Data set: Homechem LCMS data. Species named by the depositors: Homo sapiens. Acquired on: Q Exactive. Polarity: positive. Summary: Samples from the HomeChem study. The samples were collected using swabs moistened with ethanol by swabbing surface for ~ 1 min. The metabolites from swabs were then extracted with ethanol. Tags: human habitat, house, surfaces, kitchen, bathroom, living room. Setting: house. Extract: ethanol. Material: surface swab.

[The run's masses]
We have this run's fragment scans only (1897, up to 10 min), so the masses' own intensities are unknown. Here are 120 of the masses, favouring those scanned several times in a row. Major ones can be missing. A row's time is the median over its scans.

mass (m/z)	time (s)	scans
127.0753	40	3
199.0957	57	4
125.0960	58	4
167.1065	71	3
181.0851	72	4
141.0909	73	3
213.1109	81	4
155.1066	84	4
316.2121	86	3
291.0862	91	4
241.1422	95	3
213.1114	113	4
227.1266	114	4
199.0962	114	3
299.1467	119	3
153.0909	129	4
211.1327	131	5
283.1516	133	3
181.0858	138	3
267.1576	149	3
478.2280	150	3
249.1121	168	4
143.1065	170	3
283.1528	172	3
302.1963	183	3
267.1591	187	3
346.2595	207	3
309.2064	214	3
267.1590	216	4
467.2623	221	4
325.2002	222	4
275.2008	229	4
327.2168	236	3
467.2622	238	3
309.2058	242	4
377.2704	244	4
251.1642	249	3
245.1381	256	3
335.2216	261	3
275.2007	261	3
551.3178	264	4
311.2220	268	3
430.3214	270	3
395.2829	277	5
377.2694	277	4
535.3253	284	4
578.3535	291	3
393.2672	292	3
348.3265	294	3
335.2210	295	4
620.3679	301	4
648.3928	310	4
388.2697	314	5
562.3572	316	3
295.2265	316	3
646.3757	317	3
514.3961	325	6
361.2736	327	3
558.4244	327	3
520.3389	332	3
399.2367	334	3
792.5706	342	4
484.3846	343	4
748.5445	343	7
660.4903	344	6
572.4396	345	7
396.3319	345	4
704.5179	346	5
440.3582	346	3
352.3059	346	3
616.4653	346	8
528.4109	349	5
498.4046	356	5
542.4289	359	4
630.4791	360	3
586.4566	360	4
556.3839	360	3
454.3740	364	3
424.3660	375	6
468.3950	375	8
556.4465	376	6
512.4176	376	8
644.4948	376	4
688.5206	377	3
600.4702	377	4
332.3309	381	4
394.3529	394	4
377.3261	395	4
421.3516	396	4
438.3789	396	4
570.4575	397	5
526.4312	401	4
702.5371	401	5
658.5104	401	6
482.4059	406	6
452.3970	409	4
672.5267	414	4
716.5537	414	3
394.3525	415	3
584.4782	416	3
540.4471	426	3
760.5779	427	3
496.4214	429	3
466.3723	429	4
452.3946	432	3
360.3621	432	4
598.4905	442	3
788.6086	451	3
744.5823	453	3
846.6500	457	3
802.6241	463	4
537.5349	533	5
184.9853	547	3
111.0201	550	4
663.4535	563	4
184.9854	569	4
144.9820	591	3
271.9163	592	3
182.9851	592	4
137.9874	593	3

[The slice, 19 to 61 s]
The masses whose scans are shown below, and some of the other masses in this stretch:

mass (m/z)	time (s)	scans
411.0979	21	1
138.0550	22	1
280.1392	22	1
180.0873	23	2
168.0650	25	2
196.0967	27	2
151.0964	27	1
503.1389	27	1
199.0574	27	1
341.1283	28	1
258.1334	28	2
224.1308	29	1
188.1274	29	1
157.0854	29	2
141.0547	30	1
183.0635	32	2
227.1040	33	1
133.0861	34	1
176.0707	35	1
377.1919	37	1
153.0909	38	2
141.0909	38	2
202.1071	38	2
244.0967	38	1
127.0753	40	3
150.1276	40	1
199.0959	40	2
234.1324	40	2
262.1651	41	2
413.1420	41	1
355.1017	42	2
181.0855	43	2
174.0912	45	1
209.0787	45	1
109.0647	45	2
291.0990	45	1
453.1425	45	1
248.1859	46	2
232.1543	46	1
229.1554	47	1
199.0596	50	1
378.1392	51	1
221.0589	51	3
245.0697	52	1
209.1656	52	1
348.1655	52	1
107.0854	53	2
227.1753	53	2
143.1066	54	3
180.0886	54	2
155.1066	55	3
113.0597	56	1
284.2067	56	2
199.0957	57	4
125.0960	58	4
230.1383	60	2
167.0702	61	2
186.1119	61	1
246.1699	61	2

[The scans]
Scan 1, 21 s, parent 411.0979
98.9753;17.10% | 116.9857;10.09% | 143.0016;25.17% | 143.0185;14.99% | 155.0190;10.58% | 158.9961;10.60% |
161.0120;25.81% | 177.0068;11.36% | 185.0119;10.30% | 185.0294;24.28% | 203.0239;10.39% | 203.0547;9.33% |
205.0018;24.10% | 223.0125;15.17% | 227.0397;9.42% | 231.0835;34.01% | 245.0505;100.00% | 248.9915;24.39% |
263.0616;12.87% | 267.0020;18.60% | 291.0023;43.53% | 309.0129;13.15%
Formula candidates: C19H18F3N2O3S+, score 0.44. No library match.

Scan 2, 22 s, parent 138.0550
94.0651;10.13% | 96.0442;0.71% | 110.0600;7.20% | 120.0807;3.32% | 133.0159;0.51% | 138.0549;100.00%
Ion formula C7H8NO2+; adduct and structure open.
Peaks:
  138.0549 C7H8NO2+ (precursor)
  110.0600 C6H8NO+ loss of CO
  96.0442 C5H6NO+ loss of C2H2O
  94.0651 C6H8N+ loss of CO2

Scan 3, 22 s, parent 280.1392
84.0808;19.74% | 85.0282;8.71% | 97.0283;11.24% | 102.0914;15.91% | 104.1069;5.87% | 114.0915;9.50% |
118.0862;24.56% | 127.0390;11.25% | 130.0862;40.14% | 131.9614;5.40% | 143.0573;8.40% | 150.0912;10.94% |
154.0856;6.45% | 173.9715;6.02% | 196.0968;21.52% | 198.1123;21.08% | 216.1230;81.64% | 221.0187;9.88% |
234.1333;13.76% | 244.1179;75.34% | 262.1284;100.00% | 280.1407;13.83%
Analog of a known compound (CC(C)CC(NC(C=O)C(O)C(O)C(O)CO)C(=O)O); mass difference -14.0157, -CH2. (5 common, 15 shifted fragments) Likely C11H21NO7, observed as [M+H]+. The scaffold is a hypothesis.
Peaks:
  280.1407 C11H22NO7+ (precursor)
  262.1284 C11H20NO6+ loss of H2O
  244.1179 C11H18NO5+ loss of 2 H2O
  234.1333 C10H20NO5+ loss of CH2O2
  216.1230 C10H18NO4+ loss of CH2O2 + H2O
  198.1123 C10H16NO3+
  196.0968 C10H14NO3+
  150.0912 C9H12NO+
  127.0390 C6H7O3+
  118.0862 C5H12NO2+ loss of C6H10O5
  114.0915 C6H12NO+ loss of C5H10O6
  97.0283 C5H5O2+
  85.0282 C4H5O2+ loss of C7H17NO5

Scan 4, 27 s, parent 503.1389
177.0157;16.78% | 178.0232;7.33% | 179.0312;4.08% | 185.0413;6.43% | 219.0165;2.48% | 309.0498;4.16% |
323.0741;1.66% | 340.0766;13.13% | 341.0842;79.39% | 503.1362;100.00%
C19H28NaO14+; most likely C19H28O14 as [M+Na]+. No structure assigned.
Structure candidates for C19H28O14 [M+Na]+, most likely first:
  COc1cc(O)cc(OC2OC(CO)C(O)C(O)C2O)c1OC1OC(CO)C(O)C(O)C1O (in silico) (0.11)
  COc1c(OC2OC(CO)C(O)C(O)C2O)ccc(OC2OC(CO)C(O)C(O)C2O)c1O (in silico) (0.04)
  COc1cc(OC2OC(CO)C(O)C(O)C2O)cc(O)c1OC1OC(CO)C(O)C(O)C1O (in silico) (0.04)
  something else (0.81)
Peaks:
  503.1362 C19H28NaO14+ (precursor)
  341.0842 C13H18NaO9+ loss of C6H10O5
  340.0766 C13H17NaO9+•
  185.0413 C6H10NaO5+
  179.0312 C7H8NaO4+
  177.0157 C7H6NaO4+

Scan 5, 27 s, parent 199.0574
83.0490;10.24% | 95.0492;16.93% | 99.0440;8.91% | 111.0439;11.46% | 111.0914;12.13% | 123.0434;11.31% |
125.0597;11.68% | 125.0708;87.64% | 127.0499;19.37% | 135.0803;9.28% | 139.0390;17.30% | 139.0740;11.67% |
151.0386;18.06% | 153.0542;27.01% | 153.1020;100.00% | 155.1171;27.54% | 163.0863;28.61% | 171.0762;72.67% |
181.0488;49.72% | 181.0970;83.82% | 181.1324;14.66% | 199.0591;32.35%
Ion formula probably C7H12NaO5+. This ion alone may not settle the call.

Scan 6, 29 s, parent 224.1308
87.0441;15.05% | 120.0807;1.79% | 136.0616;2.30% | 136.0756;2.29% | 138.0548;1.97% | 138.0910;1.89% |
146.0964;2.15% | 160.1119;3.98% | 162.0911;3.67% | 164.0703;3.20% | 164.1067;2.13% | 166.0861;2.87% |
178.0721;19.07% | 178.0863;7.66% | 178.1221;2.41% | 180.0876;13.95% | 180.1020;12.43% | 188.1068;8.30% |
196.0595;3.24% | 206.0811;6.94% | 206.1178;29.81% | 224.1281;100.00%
Ion formula C12H18NO3+; adduct and structure open.
Peaks:
  224.1281 C12H18NO3+ (precursor)
  206.1178 C12H16NO2+ loss of H2O
  188.1068 C12H14NO+ loss of 2 H2O
  180.1020 C10H14NO2+ loss of C2H4O
  178.1221 C11H16NO+ loss of CH2O2
  178.0863 C10H12NO2+ loss of C2H6O
  166.0861 C9H12NO2+ loss of C3H6O
  164.1067 C10H14NO+ loss of C2H4O2
  164.0703 C9H10NO2+ loss of C3H8O
  162.0911 C10H12NO+ loss of C2H6O2
  160.1119 C11H14N+ loss of CH2O2 + H2O
  146.0964 C10H12N+ loss of C2H6O3
  138.0910 C8H12NO+ loss of C4H6O2
  138.0548 C7H8NO2+ loss of C5H10O
  136.0756 C8H10NO+ loss of C4H8O2
  120.0807 C8H10N+ loss of C4H8O3
  87.0441 C4H7O2+ loss of C8H11NO

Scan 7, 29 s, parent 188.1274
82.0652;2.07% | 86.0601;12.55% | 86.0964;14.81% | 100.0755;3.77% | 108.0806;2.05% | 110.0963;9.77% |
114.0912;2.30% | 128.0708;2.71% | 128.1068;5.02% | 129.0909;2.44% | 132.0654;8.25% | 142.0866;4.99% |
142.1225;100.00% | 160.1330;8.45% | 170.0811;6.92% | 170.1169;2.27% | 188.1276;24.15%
Ion formula C9H18NO3+; adduct and structure open.
Structure candidates for C9H19NO4 [M+H-H2O]+, most likely first:
  CC(C)CC(NC(C)C(O)O)C(=O)O (0.15)
  CCC(C)C(NC(C)C(O)O)C(=O)O (0.03)
  something else (0.82)
Peaks:
  188.1276 C9H18NO3+ (precursor)
  160.1330 C8H18NO2+ loss of CO
  142.1225 C8H16NO+ loss of CH2O2
  142.0866 C7H12NO2+ loss of C2H6O
  132.0654 C5H10NO3+ loss of C4H8
  128.1068 C7H14NO+ loss of C2H4O2
  110.0963 C7H12N+ loss of C2H6O3
  86.0964 C5H12N+ loss of C4H6O3
  86.0601 C4H8NO+ loss of C5H10O2

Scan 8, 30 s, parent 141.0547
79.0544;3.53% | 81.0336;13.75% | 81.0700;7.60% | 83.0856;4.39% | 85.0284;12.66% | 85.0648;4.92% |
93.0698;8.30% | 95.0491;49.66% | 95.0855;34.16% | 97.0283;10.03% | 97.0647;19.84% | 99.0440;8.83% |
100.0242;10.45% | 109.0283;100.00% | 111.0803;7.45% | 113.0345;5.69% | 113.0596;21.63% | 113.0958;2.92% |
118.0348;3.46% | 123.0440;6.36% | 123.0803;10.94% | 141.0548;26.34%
Ion formula C7H9O3+; adduct and structure open.
Peaks:
  141.0548 C7H9O3+ (precursor)
  123.0440 C7H7O2+ loss of H2O
  113.0596 C6H9O2+ loss of CO
  109.0283 C6H5O2+ loss of CH4O
  99.0440 C5H7O2+ loss of C2H2O
  97.0647 C6H9O+ loss of CO2
  97.0283 C5H5O2+ loss of C2H4O
  95.0491 C6H7O+ loss of CH2O2
  85.0648 C5H9O+ loss of C2O2
  85.0284 C4H5O2+ loss of C3H4O
  81.0336 C5H5O+ loss of C2H4O2

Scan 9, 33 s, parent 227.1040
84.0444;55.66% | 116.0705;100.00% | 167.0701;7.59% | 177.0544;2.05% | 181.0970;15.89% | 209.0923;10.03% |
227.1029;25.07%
Ion formula C13H16NaO2+; adduct and structure open. This ion alone may not settle the call. Much of the strong signal is not assigned to this ion.

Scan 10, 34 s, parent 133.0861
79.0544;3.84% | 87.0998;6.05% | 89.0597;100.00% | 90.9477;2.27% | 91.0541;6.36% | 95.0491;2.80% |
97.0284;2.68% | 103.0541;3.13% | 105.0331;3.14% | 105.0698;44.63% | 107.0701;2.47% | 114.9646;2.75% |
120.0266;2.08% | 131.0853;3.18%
Ion formula C6H13O3+; adduct and structure open. May be an in-source fragment.
Peaks:
  89.0597 C4H9O2+ loss of C2H4O

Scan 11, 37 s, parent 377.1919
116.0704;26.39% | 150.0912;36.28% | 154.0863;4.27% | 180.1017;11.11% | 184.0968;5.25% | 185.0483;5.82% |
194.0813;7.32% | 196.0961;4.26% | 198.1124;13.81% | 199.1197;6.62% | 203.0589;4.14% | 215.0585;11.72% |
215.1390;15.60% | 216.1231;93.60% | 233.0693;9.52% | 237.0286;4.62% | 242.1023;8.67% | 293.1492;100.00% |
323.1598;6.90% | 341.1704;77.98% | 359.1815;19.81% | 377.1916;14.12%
C16H29N2O8+; most likely C16H28N2O8 as [M+H]+. No structure assigned.
Structure candidates for C16H28N2O8 [M+H]+, most likely first:
  CC(C)C(NCC(=O)C(O)C(O)C(O)CO)C(=O)N1CCCC1C(=O)O (in silico) (0.14)
  something else (0.86)
Peaks:
  377.1916 C16H29N2O8+ (precursor)
  359.1815 C16H27N2O7+ loss of H2O
  341.1704 C16H25N2O6+ loss of 2 H2O
  323.1598 C16H23N2O5+ loss of 3 H2O
  293.1492 C15H21N2O4+
  242.1023 C11H16NO5+ loss of C5H13NO3
  216.1231 C10H18NO4+ loss of C6H11NO4
  215.1390 C10H19N2O3+ loss of C6H10O5
  198.1124 C10H16NO3+ loss of C6H13NO5
  196.0961 C10H14NO3+ loss of C6H15NO5
  194.0813 C10H12NO3+
  184.0968 C9H14NO3+ loss of C7H15NO5
  180.1017 C10H14NO2+ loss of C6H15NO6
  154.0863 C8H12NO2+
  150.0912 C9H12NO+
  116.0704 C5H10NO2+

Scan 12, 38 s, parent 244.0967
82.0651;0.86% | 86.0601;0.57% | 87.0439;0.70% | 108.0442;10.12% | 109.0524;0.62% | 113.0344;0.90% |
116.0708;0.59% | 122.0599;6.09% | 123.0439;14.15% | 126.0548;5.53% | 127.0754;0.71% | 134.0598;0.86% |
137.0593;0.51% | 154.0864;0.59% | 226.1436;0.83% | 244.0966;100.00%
Ion formula C14H14NO3+; adduct and structure open.
Peaks:
  244.0966 C14H14NO3+ (precursor)
  134.0598 C8H8NO+ loss of C6H6O2
  126.0548 C6H8NO2+ loss of C8H6O
  123.0439 C7H7O2+ loss of C7H7NO
  122.0599 C7H8NO+ loss of C7H6O2
  108.0442 C6H6NO+ loss of C8H8O2
  87.0439 C4H7O2+ loss of C10H7NO
  86.0601 C4H8NO+ loss of C10H6O2
  82.0651 C5H8N+ loss of C9H6O3

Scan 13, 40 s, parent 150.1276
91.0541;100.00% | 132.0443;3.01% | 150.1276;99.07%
Ion formula C10H16N+; adduct and structure open.
Peaks:
  150.1276 C10H16N+ (precursor)
  91.0541 C7H7+ loss of C3H9N

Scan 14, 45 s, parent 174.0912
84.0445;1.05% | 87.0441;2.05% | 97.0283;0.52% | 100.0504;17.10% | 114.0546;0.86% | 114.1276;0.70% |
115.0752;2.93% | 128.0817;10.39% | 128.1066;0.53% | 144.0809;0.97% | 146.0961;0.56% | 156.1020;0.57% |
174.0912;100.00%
Low-mass fragments fit 144.0809 C10H10N+. No confident formula. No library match.

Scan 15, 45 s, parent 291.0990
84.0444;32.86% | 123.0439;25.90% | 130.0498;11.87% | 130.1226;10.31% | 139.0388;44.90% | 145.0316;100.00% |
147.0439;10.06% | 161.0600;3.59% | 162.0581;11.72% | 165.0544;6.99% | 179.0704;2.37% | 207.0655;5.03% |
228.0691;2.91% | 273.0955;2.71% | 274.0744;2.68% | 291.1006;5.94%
Low-mass fragments fit 139.0388 C7H7O3+, 130.1226 C7H16NO+, 130.0498 C5H8NO3+, 123.0439 C7H7O2+, 84.0444 C4H6NO+. Commonly read as 84.0444 (glutamate or glutamine fragment), though other structures fit. No confident formula. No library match.

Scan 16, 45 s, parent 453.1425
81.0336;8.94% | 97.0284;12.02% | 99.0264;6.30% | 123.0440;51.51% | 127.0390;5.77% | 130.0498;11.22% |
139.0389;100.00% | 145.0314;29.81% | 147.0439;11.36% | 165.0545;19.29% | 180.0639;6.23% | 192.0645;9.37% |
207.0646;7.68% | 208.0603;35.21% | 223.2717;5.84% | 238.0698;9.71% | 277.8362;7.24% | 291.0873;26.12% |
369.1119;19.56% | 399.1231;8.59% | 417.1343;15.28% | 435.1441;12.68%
Low-mass fragments fit 139.0389 C7H7O3+, 130.0498 C5H8NO3+, 127.0390 C6H7O3+, 123.0440 C7H7O2+, 97.0284 C5H5O2+, 81.0336 C5H5O+. No confident formula. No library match.

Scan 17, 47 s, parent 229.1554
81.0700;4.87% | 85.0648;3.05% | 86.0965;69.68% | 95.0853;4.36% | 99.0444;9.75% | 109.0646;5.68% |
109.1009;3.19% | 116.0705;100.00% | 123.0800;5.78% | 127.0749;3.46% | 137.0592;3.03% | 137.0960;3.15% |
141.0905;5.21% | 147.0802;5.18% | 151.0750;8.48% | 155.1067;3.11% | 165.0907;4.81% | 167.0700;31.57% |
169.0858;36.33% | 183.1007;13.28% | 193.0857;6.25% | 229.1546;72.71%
C11H21N2O3+; most likely C11H20N2O3 as [M+H]+. No structure assigned.
Peaks:
  229.1546 C11H21N2O3+ (precursor)
  183.1007 C10H15O3+ loss of CH6N2
  169.0858 C9H13O3+ loss of C2H8N2
  165.0907 C10H13O2+
  151.0750 C9H11O2+
  147.0802 C10H11O+
  141.0905 C8H13O2+ loss of C3H8N2O
  123.0800 C8H11O+ loss of C3H10N2O2
  116.0705 C5H10NO2+ loss of C6H11NO
  109.0646 C7H9O+ loss of C4H12N2O2
  99.0444 C5H7O2+ loss of C6H14N2O
  95.0853 C7H11+ loss of C4H10N2O3
  86.0965 C5H12N+ loss of C6H9NO3
  81.0700 C6H9+ loss of C5H12N2O3

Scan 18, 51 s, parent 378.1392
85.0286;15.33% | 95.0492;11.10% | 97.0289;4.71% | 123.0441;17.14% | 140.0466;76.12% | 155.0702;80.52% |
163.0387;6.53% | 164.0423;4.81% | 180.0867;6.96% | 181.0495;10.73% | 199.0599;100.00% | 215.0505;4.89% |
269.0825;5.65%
[M+NH4]+ of C15H20O10: Glucosyringic acid, COc1cc(C(=O)O)cc(OC)c1OC1OC(CO)C(O)C(O)C1O, or an isomer much like it.
Structure candidates for C15H20O10 [M+NH4]+, most likely first:
  Glucosyringic acid, COc1cc(C(=O)O)cc(OC)c1OC1OC(CO)C(O)C(O)C1O (0.40)
  Benzoic acid + 1O, 2MeO, O-Hex, COc1cc(C(=O)OC2OC(CO)C(O)C(O)C2O)cc(OC)c1O (0.12)
  something else (0.48)
Peaks:
  199.0599 C9H11O5+ loss of C6H13NO5
  181.0495 C9H9O4+ loss of C6H15NO6
  180.0867 C6H14NO5+ loss of C9H10O5
  163.0387 C9H7O3+
  155.0702 C8H11O3+
  140.0466 C7H8O3+•
  123.0441 C7H7O2+
  97.0289 C5H5O2+
  95.0492 C6H7O+
  85.0286 C4H5O2+

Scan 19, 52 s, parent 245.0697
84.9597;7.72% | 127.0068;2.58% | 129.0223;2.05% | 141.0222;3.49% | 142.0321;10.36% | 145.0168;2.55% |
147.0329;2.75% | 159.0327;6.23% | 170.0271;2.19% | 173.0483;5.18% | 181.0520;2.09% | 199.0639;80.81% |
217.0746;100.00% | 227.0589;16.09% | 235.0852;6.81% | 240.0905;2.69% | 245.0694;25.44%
Reads as metal adduct ion.

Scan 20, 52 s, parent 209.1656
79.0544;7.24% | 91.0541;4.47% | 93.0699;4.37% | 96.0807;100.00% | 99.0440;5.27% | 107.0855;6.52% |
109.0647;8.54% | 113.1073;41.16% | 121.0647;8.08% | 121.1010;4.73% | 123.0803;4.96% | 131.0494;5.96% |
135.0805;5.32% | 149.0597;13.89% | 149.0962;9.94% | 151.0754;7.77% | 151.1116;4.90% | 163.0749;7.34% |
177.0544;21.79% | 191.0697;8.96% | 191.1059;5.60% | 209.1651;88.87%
Ion formula C12H21N2O+; adduct and structure open. A better scan would help confirm this.
Structure candidates for C12H20N2O [M+H]+, most likely first:
  1-(3,4,5,6-tetrahydro-2H-azepin-7-yl)azepan-2-one, O=C1CCCCCN1C1=NCCCCC1 (0.10)
  something else (0.90)
Peaks:
  209.1651 C12H21N2O+ (precursor)
  151.1116 C10H15O+ loss of C2H6N2
  149.0962 C10H13O+ loss of C2H8N2
  135.0805 C9H11O+ loss of C3H10N2
  123.0803 C8H11O+ loss of C4H10N2
  121.1010 C9H13+ loss of C3H8N2O
  121.0647 C8H9O+ loss of C4H12N2
  113.1073 C6H13N2+ loss of C6H8O
  109.0647 C7H9O+ loss of C5H12N2
  107.0855 C8H11+ loss of C4H10N2O
  96.0807 C6H10N+ loss of C6H11NO
  93.0699 C7H9+ loss of C5H12N2O
  91.0541 C7H7+ loss of C5H14N2O
  79.0544 C6H7+ loss of C6H14N2O

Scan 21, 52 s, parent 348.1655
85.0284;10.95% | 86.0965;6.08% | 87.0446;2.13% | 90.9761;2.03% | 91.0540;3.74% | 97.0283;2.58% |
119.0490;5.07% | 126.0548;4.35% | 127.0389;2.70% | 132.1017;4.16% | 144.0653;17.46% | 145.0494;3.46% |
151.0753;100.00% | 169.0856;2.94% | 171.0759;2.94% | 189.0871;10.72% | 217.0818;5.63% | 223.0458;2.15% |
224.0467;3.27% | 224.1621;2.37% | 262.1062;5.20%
[M+NH4]+ of C15H22O8; a weak lead is COc1cc(CCO)ccc1OC1OC(CO)C(O)C(O)C1O or something close to it.
Peaks:
  262.1062 C14H16NO4+
  151.0753 C9H11O2+ loss of C6H15NO6
  119.0490 C8H7O+
  85.0284 C4H5O2+

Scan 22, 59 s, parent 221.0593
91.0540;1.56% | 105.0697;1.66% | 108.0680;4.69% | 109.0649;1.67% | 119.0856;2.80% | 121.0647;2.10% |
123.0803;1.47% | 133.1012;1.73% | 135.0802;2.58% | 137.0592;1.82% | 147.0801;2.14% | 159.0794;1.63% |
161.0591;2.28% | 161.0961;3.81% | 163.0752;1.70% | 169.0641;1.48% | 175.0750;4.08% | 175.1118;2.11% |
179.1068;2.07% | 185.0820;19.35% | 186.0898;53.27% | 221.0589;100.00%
C10H10ClN4+; most likely C10H9ClN4 as [M+H]+. No structure assigned. A better scan would help confirm this.
Peaks:
  221.0589 C10H10ClN4+ (precursor)
  186.0898 C10H10N4+•
  185.0820 C10H9N4+ loss of HCl

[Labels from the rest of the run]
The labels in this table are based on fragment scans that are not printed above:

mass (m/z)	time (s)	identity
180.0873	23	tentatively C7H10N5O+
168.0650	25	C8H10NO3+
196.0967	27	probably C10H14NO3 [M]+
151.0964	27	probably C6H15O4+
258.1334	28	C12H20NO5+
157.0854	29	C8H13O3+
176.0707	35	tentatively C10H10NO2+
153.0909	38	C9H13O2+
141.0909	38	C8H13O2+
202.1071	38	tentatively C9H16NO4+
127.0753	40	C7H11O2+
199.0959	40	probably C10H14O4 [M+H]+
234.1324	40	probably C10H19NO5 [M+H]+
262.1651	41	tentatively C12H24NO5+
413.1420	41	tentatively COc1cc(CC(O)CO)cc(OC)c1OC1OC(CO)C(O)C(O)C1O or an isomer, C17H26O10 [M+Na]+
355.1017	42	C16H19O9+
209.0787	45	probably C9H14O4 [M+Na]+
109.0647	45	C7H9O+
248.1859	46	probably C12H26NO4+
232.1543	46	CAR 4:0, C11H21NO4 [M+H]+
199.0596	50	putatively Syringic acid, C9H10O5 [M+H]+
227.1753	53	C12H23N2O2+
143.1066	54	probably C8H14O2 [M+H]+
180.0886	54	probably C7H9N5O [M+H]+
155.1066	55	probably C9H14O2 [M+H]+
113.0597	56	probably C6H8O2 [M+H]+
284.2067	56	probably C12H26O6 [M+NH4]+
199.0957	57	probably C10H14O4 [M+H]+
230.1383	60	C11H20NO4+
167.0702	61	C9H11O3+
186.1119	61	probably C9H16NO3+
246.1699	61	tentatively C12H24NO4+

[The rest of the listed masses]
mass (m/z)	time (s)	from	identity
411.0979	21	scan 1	no label
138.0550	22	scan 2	C7H8NO2+
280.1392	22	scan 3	probably C11H21NO7 [M+H]+
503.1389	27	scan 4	probably C19H28O14 [M+Na]+
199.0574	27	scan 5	tentatively C7H12NaO5+
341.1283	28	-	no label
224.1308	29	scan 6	C12H18NO3+
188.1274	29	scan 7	C9H18NO3+
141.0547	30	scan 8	C7H9O3+
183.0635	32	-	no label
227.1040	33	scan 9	probably C13H16NaO2+ (the spectrum may be mixed)
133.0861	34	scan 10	C6H13O3+
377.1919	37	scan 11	probably C16H28N2O8 [M+H]+
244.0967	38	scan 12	C14H14NO3+
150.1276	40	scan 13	C10H16N+
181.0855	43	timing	probably [M+H-H2O]+ of the molecule that gives 199.0959 (C10H14O4)
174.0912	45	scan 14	no label
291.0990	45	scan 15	no label
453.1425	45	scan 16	no label
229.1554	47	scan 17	probably C11H20N2O3 [M+H]+
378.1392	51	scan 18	Glucosyringic acid or an isomer, C15H20O10 [M+NH4]+
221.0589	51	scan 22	probably C10H9ClN4 [M+H]+
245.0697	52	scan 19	probably a metal adduct ion
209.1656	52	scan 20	probably C12H21N2O+
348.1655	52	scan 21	tentatively COc1cc(CCO)ccc1OC1OC(CO)C(O)C(O)C1O or an isomer, C15H22O8 [M+NH4]+
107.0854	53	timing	probably [M+H-2H2O]+ of the molecule that gives 143.1066 (C8H14O2)
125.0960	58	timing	probably [M+H-H2O]+ of the molecule that gives 143.1066 (C8H14O2)

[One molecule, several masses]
- At 40 s, 2 masses probably come from one molecule, C10H14O4: 199.0959 [M+H]+ and 181.0855 [M+H-H2O]+.
- At 54 s, 3 masses probably come from one molecule, C8H14O2: 143.1066 [M+H]+, 125.0960 [M+H-H2O]+ and 107.0854 [M+H-2H2O]+.